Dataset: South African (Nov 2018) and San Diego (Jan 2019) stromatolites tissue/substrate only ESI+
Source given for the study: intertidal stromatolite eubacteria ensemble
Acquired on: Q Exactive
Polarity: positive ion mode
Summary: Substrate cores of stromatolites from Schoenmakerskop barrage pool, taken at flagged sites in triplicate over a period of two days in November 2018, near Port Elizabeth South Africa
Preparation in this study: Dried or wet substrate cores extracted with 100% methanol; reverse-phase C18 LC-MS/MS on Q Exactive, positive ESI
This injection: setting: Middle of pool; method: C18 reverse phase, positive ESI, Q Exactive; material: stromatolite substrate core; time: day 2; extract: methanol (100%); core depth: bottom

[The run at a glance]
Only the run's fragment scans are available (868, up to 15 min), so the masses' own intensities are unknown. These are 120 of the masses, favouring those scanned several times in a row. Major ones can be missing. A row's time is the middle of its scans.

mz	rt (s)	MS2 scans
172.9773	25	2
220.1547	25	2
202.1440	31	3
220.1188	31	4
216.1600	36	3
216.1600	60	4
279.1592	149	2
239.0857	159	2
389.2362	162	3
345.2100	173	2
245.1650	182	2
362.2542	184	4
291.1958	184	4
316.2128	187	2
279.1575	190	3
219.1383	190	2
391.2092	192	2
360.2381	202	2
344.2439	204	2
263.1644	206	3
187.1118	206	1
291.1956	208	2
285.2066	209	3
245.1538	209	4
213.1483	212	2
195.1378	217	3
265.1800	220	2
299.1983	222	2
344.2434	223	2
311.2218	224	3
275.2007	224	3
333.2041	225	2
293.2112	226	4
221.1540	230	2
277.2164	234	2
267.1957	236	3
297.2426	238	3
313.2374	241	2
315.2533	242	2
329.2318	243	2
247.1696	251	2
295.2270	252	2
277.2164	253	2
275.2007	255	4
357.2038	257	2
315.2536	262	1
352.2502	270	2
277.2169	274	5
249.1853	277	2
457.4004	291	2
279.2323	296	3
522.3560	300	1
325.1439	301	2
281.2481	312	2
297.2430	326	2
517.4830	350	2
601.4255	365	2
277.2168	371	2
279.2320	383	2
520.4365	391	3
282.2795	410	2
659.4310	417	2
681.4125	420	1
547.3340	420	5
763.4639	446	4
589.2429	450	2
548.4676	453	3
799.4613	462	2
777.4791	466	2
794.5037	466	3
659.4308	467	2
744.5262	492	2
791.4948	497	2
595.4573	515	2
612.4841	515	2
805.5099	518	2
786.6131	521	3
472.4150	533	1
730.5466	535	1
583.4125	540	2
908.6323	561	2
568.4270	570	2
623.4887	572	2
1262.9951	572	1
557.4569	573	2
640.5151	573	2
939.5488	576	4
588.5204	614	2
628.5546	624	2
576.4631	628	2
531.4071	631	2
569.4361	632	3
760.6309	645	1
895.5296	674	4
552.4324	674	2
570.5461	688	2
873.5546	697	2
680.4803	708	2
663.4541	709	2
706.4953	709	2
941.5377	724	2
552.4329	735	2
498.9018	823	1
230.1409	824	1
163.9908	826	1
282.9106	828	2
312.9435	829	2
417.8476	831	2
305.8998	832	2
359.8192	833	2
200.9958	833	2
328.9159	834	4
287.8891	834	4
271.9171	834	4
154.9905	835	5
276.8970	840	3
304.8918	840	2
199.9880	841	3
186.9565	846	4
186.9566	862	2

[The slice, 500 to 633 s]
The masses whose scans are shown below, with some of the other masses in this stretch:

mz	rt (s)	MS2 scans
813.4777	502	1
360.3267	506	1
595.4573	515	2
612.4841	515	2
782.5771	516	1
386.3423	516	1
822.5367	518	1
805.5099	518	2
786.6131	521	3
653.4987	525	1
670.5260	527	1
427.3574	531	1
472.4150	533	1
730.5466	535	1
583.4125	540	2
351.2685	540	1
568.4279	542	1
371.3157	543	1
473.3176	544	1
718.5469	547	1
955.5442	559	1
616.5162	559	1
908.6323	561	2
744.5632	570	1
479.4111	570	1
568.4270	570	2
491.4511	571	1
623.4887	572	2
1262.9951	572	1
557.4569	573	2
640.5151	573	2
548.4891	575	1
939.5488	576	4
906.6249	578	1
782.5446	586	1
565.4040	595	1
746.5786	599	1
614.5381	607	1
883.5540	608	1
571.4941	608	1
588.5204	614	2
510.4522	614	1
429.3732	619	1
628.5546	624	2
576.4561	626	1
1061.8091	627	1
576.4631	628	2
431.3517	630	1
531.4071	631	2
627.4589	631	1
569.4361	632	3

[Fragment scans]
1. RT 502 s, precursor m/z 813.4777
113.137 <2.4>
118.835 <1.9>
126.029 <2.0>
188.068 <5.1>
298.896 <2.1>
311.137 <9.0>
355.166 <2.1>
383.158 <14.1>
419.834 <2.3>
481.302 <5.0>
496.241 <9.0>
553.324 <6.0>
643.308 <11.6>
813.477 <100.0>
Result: Best ion formula, uncertain: C45H66N4NaO8+. Another ion of the same compound would help confirm this. Confidence 0.67.
Fragment ions:
- 311.137 = C16H20N2NaO3+
- 496.241 = C25H35N3NaO6+
- 643.308 = C34H44N4NaO7+
- 813.477 = precursor

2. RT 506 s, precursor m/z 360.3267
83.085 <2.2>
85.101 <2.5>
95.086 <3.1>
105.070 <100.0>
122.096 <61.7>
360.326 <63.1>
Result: Likely formula C24H41NO ([M+H]+, ion C24H42NO+). Confidence 1.00. Likely class: Fatty Acyls.
Fragment ions:
- 105.070 = C8H9+
- 122.096 = C8H12N+
- 360.326 = precursor

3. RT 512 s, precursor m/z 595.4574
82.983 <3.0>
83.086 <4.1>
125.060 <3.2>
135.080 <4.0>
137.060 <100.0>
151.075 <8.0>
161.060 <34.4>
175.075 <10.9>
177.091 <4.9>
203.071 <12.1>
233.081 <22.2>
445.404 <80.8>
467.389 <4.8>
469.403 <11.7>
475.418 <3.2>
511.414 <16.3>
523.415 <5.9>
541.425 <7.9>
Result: Likely formula C35H62O7 ([M+H]+, ion C35H63O7+). Confidence 0.89. Likely class: Organooxygen compounds.
Fragment ions:
- 83.086 = C6H11+
- 135.080 = C9H11O+
- 137.060 = C8H9O2+
- 151.075 = C9H11O2+
- 161.060 = C10H9O2+
- 175.075 = C11H11O2+
- 177.091 = C11H13O2+
- 203.071 = C12H11O3+
- 233.081 = C13H13O4+
- 445.404 = C30H53O2+
- 467.389 = C32H51O2+
- 469.403 = C32H53O2+
- 511.414 = C34H55O3+
- 523.415 = C35H55O3+
- 541.425 = C35H57O4+ (loss of 3 H2O)

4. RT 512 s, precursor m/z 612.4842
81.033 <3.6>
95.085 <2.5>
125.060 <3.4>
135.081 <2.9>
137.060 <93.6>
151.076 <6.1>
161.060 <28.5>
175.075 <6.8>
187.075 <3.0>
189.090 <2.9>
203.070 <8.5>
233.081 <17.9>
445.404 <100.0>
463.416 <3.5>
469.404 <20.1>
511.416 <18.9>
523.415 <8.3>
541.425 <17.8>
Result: Elutes with scan 3, and the two masses fit one molecule, C35H62O7, as [M+H]+ there and [M+NH4]+ here. The ion is then C35H66NO7+.
Fragment ions:
- 137.060 = C8H9O2+
- 151.076 = C9H11O2+
- 161.060 = C10H9O2+
- 175.075 = C11H11O2+
- 203.070 = C12H11O3+
- 233.081 = C13H13O4+
- 445.404 = C30H53O2+
- 469.404 = C32H53O2+
- 511.416 = C34H55O3+
- 523.415 = C35H55O3+
- 541.425 = C35H57O4+

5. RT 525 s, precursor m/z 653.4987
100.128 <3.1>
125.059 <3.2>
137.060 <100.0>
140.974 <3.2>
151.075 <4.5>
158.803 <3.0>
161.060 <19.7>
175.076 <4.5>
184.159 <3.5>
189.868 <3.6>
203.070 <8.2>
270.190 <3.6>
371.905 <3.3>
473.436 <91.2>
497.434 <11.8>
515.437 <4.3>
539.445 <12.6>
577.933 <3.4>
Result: Likely formula C38H68O8 ([M+H]+, ion C38H69O8+). Confidence 0.72.
Fragment ions:
- 137.060 = C8H9O2+
- 151.075 = C9H11O2+
- 161.060 = C10H9O2+
- 175.076 = C11H11O2+
- 203.070 = C12H11O3+
- 473.436 = C32H57O2+
- 539.445 = C36H59O3+

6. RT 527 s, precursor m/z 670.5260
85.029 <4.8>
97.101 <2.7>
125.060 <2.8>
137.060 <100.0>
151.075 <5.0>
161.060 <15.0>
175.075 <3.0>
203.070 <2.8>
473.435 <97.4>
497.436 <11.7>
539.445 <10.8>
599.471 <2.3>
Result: Comes out with scan 5, and the two masses fit one molecule, C38H68O8, as [M+H]+ there and [M+NH4]+ here. The ion is then C38H72NO8+.
Fragment ions:
- 85.029 = C4H5O2+
- 137.060 = C8H9O2+
- 151.075 = C9H11O2+
- 161.060 = C10H9O2+
- 473.435 = C32H57O2+
- 539.445 = C36H59O3+

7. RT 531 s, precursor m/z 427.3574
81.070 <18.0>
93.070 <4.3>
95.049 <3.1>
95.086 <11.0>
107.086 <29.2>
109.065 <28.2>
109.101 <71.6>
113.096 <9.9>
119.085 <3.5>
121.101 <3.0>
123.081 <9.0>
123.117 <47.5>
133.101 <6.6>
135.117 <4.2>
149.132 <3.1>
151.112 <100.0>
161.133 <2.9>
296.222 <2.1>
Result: Ion formula C29H47O2+; adduct and structure open. Confidence 0.99. Likely class: Prenol lipids.
Fragment ions:
- 81.070 = C6H9+
- 93.070 = C7H9+
- 95.086 = C7H11+
- 107.086 = C8H11+
- 109.065 = C7H9O+
- 109.101 = C8H13+
- 113.096 = C7H13O+
- 123.081 = C8H11O+
- 123.117 = C9H15+
- 133.101 = C10H13+
- 135.117 = C10H15+
- 151.112 = C10H15O+

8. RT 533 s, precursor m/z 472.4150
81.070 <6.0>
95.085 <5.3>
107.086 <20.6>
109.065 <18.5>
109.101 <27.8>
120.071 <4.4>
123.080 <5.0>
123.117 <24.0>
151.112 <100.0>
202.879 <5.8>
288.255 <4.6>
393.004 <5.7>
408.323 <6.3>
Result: Ranked ion formulas (unconfirmed): C31H54NO2+ 0.90. Top candidate: [M+H]+ of C31H53NO2. If C31H54NO2+: assigned product ions: 151.112 C10H15O+, 123.117 C9H15+, 123.080 C8H11O+, 109.101 C8H13+, 109.065 C7H9O+, 107.086 C8H11+, 95.085 C7H11+, 81.070 C6H9+.

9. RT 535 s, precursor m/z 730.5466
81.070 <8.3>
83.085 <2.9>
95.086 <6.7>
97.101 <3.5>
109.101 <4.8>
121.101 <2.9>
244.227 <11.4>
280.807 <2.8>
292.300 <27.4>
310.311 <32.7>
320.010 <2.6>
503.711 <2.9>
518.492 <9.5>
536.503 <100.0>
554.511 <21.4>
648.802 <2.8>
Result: Likely formula C40H75NO10 ([M+H]+, ion C40H76NO10+). Confidence 0.98. Likely class: Sphingolipids.
Ranked candidates for C40H75NO10 [M+H]+:
- 0.45 CCCCCCC=CCCCCCCCCCC(O)C(COC1OC(C(=O)O)C(O)C(O)C1O)NC(=O)C(O)CCCCCCCCCCCC
- 0.55 other
Fragment ions:
- 81.070 = C6H9+
- 95.086 = C7H11+
- 109.101 = C8H13+
- 244.227 = C14H30NO2+
- 292.300 = C20H38N+
- 310.311 = C20H40NO+
- 518.492 = C34H64NO2+
- 536.503 = C34H66NO3+

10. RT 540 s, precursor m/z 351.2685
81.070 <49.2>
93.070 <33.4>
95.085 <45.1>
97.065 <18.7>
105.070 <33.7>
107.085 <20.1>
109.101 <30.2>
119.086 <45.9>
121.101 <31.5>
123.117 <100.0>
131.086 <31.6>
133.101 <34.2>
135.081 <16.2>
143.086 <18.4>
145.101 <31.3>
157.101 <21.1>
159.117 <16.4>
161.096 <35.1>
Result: Ion formula C25H35O+; adduct and structure open. Confidence 1.00. Likely class: Prenol lipids.
Fragment ions:
- 81.070 = C6H9+
- 93.070 = C7H9+
- 95.085 = C7H11+
- 97.065 = C6H9O+
- 105.070 = C8H9+
- 107.085 = C8H11+
- 109.101 = C8H13+
- 119.086 = C9H11+
- 121.101 = C9H13+
- 123.117 = C9H15+
- 131.086 = C10H11+
- 133.101 = C10H13+
- 135.081 = C9H11O+
- 143.086 = C11H11+
- 145.101 = C11H13+
- 157.101 = C12H13+
- 159.117 = C12H15+
- 161.096 = C11H13O+

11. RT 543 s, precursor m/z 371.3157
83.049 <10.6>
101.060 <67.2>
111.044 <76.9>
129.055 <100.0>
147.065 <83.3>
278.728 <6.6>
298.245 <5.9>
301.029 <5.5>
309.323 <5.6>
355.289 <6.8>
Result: [M+H]+ of C22H42O4. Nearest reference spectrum Di(2-ethylhexyl) adipate, CCCCC(CC)COC(=O)CCCCC(=O)OCC(CC)CCCC; the fit is partial, so an isomer is as likely.
Fragment ions:
- 83.049 = C5H7O+
- 101.060 = C5H9O2+
- 111.044 = C6H7O2+
- 129.055 = C6H9O3+
- 147.065 = C6H11O4+

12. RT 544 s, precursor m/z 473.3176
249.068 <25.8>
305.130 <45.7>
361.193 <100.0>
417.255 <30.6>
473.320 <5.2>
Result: Likely formula C29H45O3P ([M+H]+, ion C29H46O3P+). Confidence 0.92.
Ranked candidates for C29H45O3P [M+H]+:
- 0.25 CC(C)(C)c1ccc(OP(C)(=O)Oc2ccc(C(C)(C)C)cc2C(C)(C)C)c(C(C)(C)C)c1
- 0.14 bis(2,4-ditert-butylphenyl) methyl phosphite, COP(Oc1ccc(C(C)(C)C)cc1C(C)(C)C)Oc1ccc(C(C)(C)C)cc1C(C)(C)C
- 0.11 Cc1cc(C(C)(C)C)c(OP(O)Oc2ccc(C(C)(C)C)cc2C(C)(C)C)c(C(C)(C)C)c1
- 0.50 other
Fragment ions:
- 249.068 = C13H14O3P+
- 305.130 = C17H22O3P+
- 361.193 = C21H30O3P+
- 417.255 = C25H38O3P+ (loss of C4H8)
- 473.320 = precursor

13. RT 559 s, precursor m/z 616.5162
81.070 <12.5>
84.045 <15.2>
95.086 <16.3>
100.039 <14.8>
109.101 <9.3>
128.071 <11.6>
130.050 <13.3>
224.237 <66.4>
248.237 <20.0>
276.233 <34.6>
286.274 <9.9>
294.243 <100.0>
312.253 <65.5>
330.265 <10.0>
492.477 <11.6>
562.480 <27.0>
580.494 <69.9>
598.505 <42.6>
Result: Likely formula C35H69NO7 ([M+H]+, ion C35H70NO7+). Confidence 0.72.
Fragment ions:
- 81.070 = C6H9+
- 84.045 = C4H6NO+
- 95.086 = C7H11+
- 100.039 = C4H6NO2+
- 109.101 = C8H13+
- 128.071 = C6H10NO2+
- 130.050 = C5H8NO3+
- 224.237 = C15H30N+
- 248.237 = C17H30N+
- 276.233 = C18H30NO+
- 286.274 = C17H36NO2+
- 294.243 = C18H32NO2+
- 312.253 = C18H34NO3+
- 330.265 = C18H36NO4+
- 492.477 = C32H62NO2+
- 580.494 = C35H66NO5+ (loss of 2 H2O)
- 598.505 = C35H68NO6+ (loss of H2O)

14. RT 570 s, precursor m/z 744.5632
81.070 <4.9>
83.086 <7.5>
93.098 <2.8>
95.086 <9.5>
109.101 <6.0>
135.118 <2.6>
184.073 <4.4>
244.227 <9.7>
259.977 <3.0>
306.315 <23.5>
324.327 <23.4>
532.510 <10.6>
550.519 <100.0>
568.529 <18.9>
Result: Likely formula C41H77NO10 ([M+H]+, ion C41H78NO10+). Confidence 0.94. Likely class: Sphingolipids.
Ranked candidates for C41H77NO10 [M+H]+:
- 0.50 CCCCCCCCCCCCC(O)C(=O)NC(COC1OC(C(=O)O)C(O)C(O)C1O)C(O)CCCCCCCCCC1CC1CCCCCC
- 0.50 other
Fragment ions:
- 81.070 = C6H9+
- 83.086 = C6H11+
- 95.086 = C7H11+
- 109.101 = C8H13+
- 244.227 = C14H30NO2+
- 306.315 = C21H40N+
- 324.327 = C21H42NO+
- 532.510 = C35H66NO2+
- 550.519 = C35H68NO3+
- 568.529 = C35H70NO4+

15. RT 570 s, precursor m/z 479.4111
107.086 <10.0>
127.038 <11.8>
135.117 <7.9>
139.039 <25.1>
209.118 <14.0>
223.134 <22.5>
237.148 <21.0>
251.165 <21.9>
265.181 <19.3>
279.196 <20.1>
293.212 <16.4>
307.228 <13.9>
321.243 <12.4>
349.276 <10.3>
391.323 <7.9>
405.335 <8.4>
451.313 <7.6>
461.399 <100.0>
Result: Ion formula C30H55O4+; adduct and structure open. Confidence 1.00. Likely class: Fatty Acyls.
Fragment ions:
- 107.086 = C8H11+
- 127.038 = C6H7O3+
- 135.117 = C10H15+
- 139.039 = C7H7O3+
- 209.118 = C12H17O3+
- 223.134 = C13H19O3+
- 237.148 = C14H21O3+
- 251.165 = C15H23O3+
- 265.181 = C16H25O3+
- 279.196 = C17H27O3+
- 293.212 = C18H29O3+
- 307.228 = C19H31O3+
- 321.243 = C20H33O3+
- 391.323 = C25H43O3+ (loss of C5H12O)
- 405.335 = C26H45O3+ (loss of C4H10O)
- 461.399 = C30H53O3+ (loss of H2O)

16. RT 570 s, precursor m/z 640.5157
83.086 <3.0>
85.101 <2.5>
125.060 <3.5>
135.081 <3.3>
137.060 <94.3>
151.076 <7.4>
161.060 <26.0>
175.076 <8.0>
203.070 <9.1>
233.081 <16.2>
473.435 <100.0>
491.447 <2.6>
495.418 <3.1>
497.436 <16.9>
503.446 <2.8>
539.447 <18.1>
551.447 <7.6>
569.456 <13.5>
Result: Likely formula C37H66O7 ([M+NH4]+, ion C37H70NO7+). Confidence 0.90.
Fragment ions:
- 137.060 = C8H9O2+
- 151.076 = C9H11O2+
- 161.060 = C10H9O2+
- 175.076 = C11H11O2+
- 203.070 = C12H11O3+
- 233.081 = C13H13O4+
- 473.435 = C32H57O2+
- 497.436 = C34H57O2+
- 539.447 = C36H59O3+
- 551.447 = C37H59O3+
- 569.456 = C37H61O4+

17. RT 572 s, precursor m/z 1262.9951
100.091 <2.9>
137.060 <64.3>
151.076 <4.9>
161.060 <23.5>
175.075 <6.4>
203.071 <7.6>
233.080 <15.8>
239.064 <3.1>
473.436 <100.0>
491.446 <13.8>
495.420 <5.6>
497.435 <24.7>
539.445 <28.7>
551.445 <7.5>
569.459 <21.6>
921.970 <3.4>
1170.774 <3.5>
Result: Elutes with scan 16, and the two masses fit one molecule, C37H66O7, as [M+NH4]+ there and [2M+NH4]+ here. That would make the ion C74H136NO14+.
Fragment ions:
- 137.060 = C8H9O2+
- 151.076 = C9H11O2+
- 161.060 = C10H9O2+
- 175.075 = C11H11O2+
- 203.071 = C12H11O3+
- 233.080 = C13H13O4+
- 473.436 = C32H57O2+
- 491.446 = C32H59O3+
- 495.420 = C34H55O2+
- 497.435 = C34H57O2+

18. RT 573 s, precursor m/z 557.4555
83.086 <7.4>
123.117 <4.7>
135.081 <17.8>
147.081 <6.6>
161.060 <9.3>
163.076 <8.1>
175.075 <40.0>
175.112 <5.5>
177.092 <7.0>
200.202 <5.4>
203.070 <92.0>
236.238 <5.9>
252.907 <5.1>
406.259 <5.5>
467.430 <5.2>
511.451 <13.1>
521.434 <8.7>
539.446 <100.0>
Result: Ion formula C36H61O4+; adduct and structure open. Confidence 0.96.
Fragment ions:
- 83.086 = C6H11+
- 123.117 = C9H15+
- 135.081 = C9H11O+
- 147.081 = C10H11O+
- 161.060 = C10H9O2+
- 163.076 = C10H11O2+
- 175.075 = C11H11O2+
- 175.112 = C12H15O+
- 177.092 = C11H13O2+
- 203.070 = C12H11O3+
- 511.451 = C35H59O2+ (loss of CH2O2)
- 521.434 = C36H57O2+ (loss of 2 H2O)
- 539.446 = C36H59O3+ (loss of H2O)

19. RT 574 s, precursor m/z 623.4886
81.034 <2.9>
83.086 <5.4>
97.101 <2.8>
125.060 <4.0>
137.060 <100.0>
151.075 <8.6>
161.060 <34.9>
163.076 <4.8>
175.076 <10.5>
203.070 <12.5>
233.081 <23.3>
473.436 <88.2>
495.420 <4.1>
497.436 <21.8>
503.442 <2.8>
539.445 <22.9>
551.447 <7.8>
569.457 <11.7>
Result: Appears at about the same time as scan 16, and together they fit one molecule, C37H66O7, as [M+NH4]+ there and [M+H]+ here. So this ion is probably C37H67O7+.
Fragment ions:
- 83.086 = C6H11+
- 137.060 = C8H9O2+
- 151.075 = C9H11O2+
- 161.060 = C10H9O2+
- 163.076 = C10H11O2+
- 175.076 = C11H11O2+
- 203.070 = C12H11O3+
- 233.081 = C13H13O4+
- 473.436 = C32H57O2+
- 495.420 = C34H55O2+
- 497.436 = C34H57O2+
- 539.445 = C36H59O3+
- 551.447 = C37H59O3+
- 569.457 = C37H61O4+ (loss of 3 H2O)

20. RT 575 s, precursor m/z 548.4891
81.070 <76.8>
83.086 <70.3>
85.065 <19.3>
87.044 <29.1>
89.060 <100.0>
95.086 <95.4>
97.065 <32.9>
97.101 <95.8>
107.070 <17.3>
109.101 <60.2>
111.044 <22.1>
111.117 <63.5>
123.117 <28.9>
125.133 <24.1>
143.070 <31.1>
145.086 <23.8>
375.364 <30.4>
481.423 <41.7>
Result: Ranked ion formulas (unconfirmed): C31H66NO6+ 0.80. Top candidate: [M+NH4]+ of C31H62O6. If C31H66NO6+: assigned product ions: 145.086 C7H13O3+, 143.070 C7H11O3+, 125.133 C9H17+, 123.117 C9H15+, 111.117 C8H15+, 111.044 C6H7O2+, 109.101 C8H13+, 107.070 C4H11O3+, 97.101 C7H13+, 97.065 C6H9O+, 95.086 C7H11+, 87.044 C4H7O2+, 85.065 C5H9O+, 83.086 C6H11+, 81.070 C6H9+.

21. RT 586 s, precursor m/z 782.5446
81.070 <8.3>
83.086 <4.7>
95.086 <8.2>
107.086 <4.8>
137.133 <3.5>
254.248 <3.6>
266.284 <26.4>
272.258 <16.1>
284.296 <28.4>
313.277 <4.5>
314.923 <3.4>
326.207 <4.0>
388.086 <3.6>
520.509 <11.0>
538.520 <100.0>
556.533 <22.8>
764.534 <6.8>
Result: By mass alone: 95.086 C7H11+, 81.070 C6H9+.

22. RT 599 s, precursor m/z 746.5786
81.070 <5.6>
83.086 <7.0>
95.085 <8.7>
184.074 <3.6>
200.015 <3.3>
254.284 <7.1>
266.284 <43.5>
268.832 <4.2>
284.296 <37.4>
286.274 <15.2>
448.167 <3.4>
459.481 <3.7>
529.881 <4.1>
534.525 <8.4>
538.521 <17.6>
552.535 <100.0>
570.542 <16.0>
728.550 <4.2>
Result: Ranked ion formulas (unconfirmed): C41H80NO10+ 0.69. Top candidate: [M+H]+ of C41H79NO10. If C41H80NO10+: assigned product ions: 552.535 C35H70NO3+, 538.521 C34H68NO3+, 534.525 C35H68NO2+, 286.274 C17H36NO2+, 284.296 C18H38NO+, 266.284 C18H36N+, 254.284 C17H36N+, 95.085 C7H11+, 83.086 C6H11+, 81.070 C6H9+.

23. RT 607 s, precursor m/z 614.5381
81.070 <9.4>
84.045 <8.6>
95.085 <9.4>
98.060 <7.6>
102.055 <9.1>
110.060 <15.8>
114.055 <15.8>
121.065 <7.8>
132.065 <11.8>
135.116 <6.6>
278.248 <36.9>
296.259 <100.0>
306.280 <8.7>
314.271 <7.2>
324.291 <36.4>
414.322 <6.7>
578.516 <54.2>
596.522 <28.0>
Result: A weak lead: Cer 36:1;O5, C36H71NO6, [M+H]+. Confidence 0.82.
Fragment ions:
- 81.070 = C6H9+
- 84.045 = C4H6NO+
- 95.085 = C7H11+
- 98.060 = C5H8NO+
- 102.055 = C4H8NO2+
- 110.060 = C6H8NO+
- 114.055 = C5H8NO2+
- 121.065 = C8H9O+
- 132.065 = C5H10NO3+
- 135.116 = C10H15+
- 278.248 = C18H32NO+
- 296.259 = C18H34NO2+
- 306.280 = C20H36NO+
- 324.291 = C20H38NO2+
- 414.322 = C23H44NO5+
- 578.516 = C36H68NO4+ (loss of 2 H2O)

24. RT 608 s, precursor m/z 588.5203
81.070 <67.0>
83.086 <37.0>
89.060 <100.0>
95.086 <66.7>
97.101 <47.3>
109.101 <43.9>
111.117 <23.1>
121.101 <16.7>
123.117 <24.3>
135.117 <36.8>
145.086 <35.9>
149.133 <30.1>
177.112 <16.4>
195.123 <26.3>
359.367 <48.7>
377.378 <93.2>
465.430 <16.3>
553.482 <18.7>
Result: Likely formula C34H66O6 ([M+NH4]+, ion C34H70NO6+). Confidence 0.87. Likely class: Glycerolipids.
Fragment ions:
- 81.070 = C6H9+
- 83.086 = C6H11+
- 95.086 = C7H11+
- 97.101 = C7H13+
- 109.101 = C8H13+
- 111.117 = C8H15+
- 121.101 = C9H13+
- 123.117 = C9H15+
- 135.117 = C10H15+
- 145.086 = C7H13O3+
- 149.133 = C11H17+
- 195.123 = C8H19O5+
- 553.482 = C34H65O5+ (loss of H2O + NH3)

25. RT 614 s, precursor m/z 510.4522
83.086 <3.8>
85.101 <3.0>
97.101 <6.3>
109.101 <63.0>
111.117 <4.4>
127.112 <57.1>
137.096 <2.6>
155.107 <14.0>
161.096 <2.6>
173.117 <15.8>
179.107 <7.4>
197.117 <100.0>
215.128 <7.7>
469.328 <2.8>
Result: The ion is best explained as C31H60NO4+.
Fragment ions:
- 97.101 = C7H13+
- 109.101 = C8H13+
- 111.117 = C8H15+
- 127.112 = C8H15O+
- 155.107 = C9H15O2+
- 173.117 = C9H17O3+
- 179.107 = C11H15O2+
- 197.117 = C11H17O3+
- 215.128 = C11H19O4+

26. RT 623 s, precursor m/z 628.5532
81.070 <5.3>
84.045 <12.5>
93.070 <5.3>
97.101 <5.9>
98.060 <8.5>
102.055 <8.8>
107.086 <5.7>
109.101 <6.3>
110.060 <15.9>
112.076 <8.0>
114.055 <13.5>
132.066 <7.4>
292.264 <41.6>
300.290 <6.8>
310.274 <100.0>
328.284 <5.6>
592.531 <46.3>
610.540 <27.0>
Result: Ion formula C37H74NO6+; adduct and structure open. Confidence 0.99.
Fragment ions:
- 81.070 = C6H9+
- 84.045 = C4H6NO+
- 93.070 = C7H9+
- 97.101 = C7H13+
- 98.060 = C5H8NO+
- 102.055 = C4H8NO2+
- 107.086 = C8H11+
- 109.101 = C8H13+
- 110.060 = C6H8NO+
- 112.076 = C6H10NO+
- 114.055 = C5H8NO2+
- 132.066 = C5H10NO3+
- 292.264 = C19H34NO+
- 300.290 = C18H38NO2+
- 310.274 = C19H36NO2+
- 328.284 = C19H38NO3+
- 592.531 = C37H70NO4+ (loss of 2 H2O)
- 610.540 = C37H72NO5+ (loss of H2O)

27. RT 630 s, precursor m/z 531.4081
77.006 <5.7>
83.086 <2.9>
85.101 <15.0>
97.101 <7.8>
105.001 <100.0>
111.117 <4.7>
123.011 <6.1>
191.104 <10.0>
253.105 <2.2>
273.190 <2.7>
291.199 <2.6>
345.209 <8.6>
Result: Likely formula C30H58O5S ([M+H]+, ion C30H59O5S+). Confidence 0.97. Likely class: Carboxylic acids and derivatives.
Ranked candidates for C30H58O5S [M+H]+:
- 0.44 Didodecyl 3,3'-sulphinylbispropionate, CCCCCCCCCCCCOC(=O)CC[S+]([O-])CCC(=O)OCCCCCCCCCCCC
- 0.04 CCCCCCCCCCCCOC(=O)CCSCCC(=O)OCCCCCCC(O)CCCCC
- 0.03 CCCCCCCCCCCCOC(=O)CCSCC(O)C(=O)OCCCCCCCCCCCC
- 0.03 CCCCCCCCCCCCOC(=O)CCSCCC(=O)OCCCCCCCCCCCCO (in silico)
- 0.46 other
Fragment ions:
- 77.006 = C2H5OS+
- 85.101 = C6H13+
- 97.101 = C7H13+
- 105.001 = C3H5O2S+
- 111.117 = C8H15+
- 123.011 = C3H7O3S+
- 345.209 = C18H33O4S+

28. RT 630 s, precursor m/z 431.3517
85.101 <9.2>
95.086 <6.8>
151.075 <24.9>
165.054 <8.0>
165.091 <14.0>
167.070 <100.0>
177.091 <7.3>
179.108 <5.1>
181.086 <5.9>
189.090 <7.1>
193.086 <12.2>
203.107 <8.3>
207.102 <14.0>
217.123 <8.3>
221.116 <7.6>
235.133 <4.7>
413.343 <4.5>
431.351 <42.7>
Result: Ion formula C28H47O3+; adduct and structure open. Confidence 0.99.
Fragment ions:
- 85.101 = C6H13+
- 95.086 = C7H11+
- 151.075 = C9H11O2+
- 165.054 = C9H9O3+
- 165.091 = C10H13O2+
- 167.070 = C9H11O3+
- 177.091 = C11H13O2+
- 179.108 = C11H15O2+
- 181.086 = C10H13O3+
- 189.090 = C12H13O2+
- 193.086 = C11H13O3+
- 203.107 = C13H15O2+
- 207.102 = C12H15O3+
- 217.123 = C14H17O2+
- 235.133 = C14H19O3+
- 413.343 = C28H45O2+ (loss of H2O)
- 431.351 = precursor

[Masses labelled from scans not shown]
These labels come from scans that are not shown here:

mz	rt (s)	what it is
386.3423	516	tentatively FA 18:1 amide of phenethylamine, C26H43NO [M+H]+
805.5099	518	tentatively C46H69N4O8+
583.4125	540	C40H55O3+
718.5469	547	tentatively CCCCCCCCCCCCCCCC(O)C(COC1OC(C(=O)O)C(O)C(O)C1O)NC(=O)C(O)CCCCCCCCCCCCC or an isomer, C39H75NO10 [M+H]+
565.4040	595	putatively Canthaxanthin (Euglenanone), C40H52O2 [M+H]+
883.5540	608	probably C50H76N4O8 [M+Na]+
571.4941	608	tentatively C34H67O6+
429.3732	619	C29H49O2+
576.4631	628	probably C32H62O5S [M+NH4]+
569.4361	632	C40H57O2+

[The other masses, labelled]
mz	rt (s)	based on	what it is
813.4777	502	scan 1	tentatively C45H66N4NaO8+
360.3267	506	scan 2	probably C24H41NO [M+H]+
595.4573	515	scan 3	probably C35H62O7 [M+H]+
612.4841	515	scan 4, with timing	probably [M+NH4]+ of the molecule that gives 595.4573 (C35H62O7)
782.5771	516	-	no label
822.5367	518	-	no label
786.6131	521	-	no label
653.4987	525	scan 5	probably C38H68O8 [M+H]+
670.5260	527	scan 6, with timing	probably [M+NH4]+ of the molecule that gives 653.4987 (C38H68O8)
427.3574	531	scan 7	C29H47O2+
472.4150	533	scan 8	no label
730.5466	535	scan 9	probably C40H75NO10 [M+H]+
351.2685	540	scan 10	C25H35O+
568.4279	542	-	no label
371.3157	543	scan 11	tentatively Di(2-ethylhexyl) adipate or an isomer, C22H42O4 [M+H]+, usually a lab contaminant
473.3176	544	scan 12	probably C29H45O3P [M+H]+
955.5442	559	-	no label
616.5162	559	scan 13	probably C35H69NO7 [M+H]+
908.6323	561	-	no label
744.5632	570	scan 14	probably C41H77NO10 [M+H]+
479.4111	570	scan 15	C30H55O4+
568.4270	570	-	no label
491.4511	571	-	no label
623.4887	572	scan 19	probably C37H66O7 [M+H]+
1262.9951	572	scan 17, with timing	probably [2M+NH4]+ of the molecule that gives 623.4887 (C37H66O7)
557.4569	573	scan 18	C36H61O4+
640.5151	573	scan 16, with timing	probably [M+NH4]+ of the molecule that gives 623.4887 (C37H66O7)
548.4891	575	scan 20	no label
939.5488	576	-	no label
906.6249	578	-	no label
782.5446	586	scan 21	no label
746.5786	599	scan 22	no label
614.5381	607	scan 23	tentatively Cer 36:1;O5, C36H71NO6 [M+H]+
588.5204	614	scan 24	probably C34H66O6 [M+NH4]+
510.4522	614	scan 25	C31H60NO4+
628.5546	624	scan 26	C37H74NO6+
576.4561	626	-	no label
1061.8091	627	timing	probably [2M+H]+ of the molecule that gives 531.4071 (C30H58O5S)
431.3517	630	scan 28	C28H47O3+
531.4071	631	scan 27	probably C30H58O5S [M+H]+
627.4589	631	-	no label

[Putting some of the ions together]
- At 515 s, 2 masses probably come from one molecule, C35H62O7: 595.4573 [M+H]+ and 612.4841 [M+NH4]+.
- At 525 s, 2 masses probably come from one molecule, C38H68O8: 653.4987 [M+H]+ and 670.5260 [M+NH4]+.
- At 572 s, 3 masses probably come from one molecule, C37H66O7: 623.4887 [M+H]+, 640.5151 [M+NH4]+ and 1262.9951 [2M+NH4]+.
- At 631 s, 2 masses probably come from one molecule, C30H58O5S: 531.4071 [M+H]+ and 1061.8091 [2M+H]+.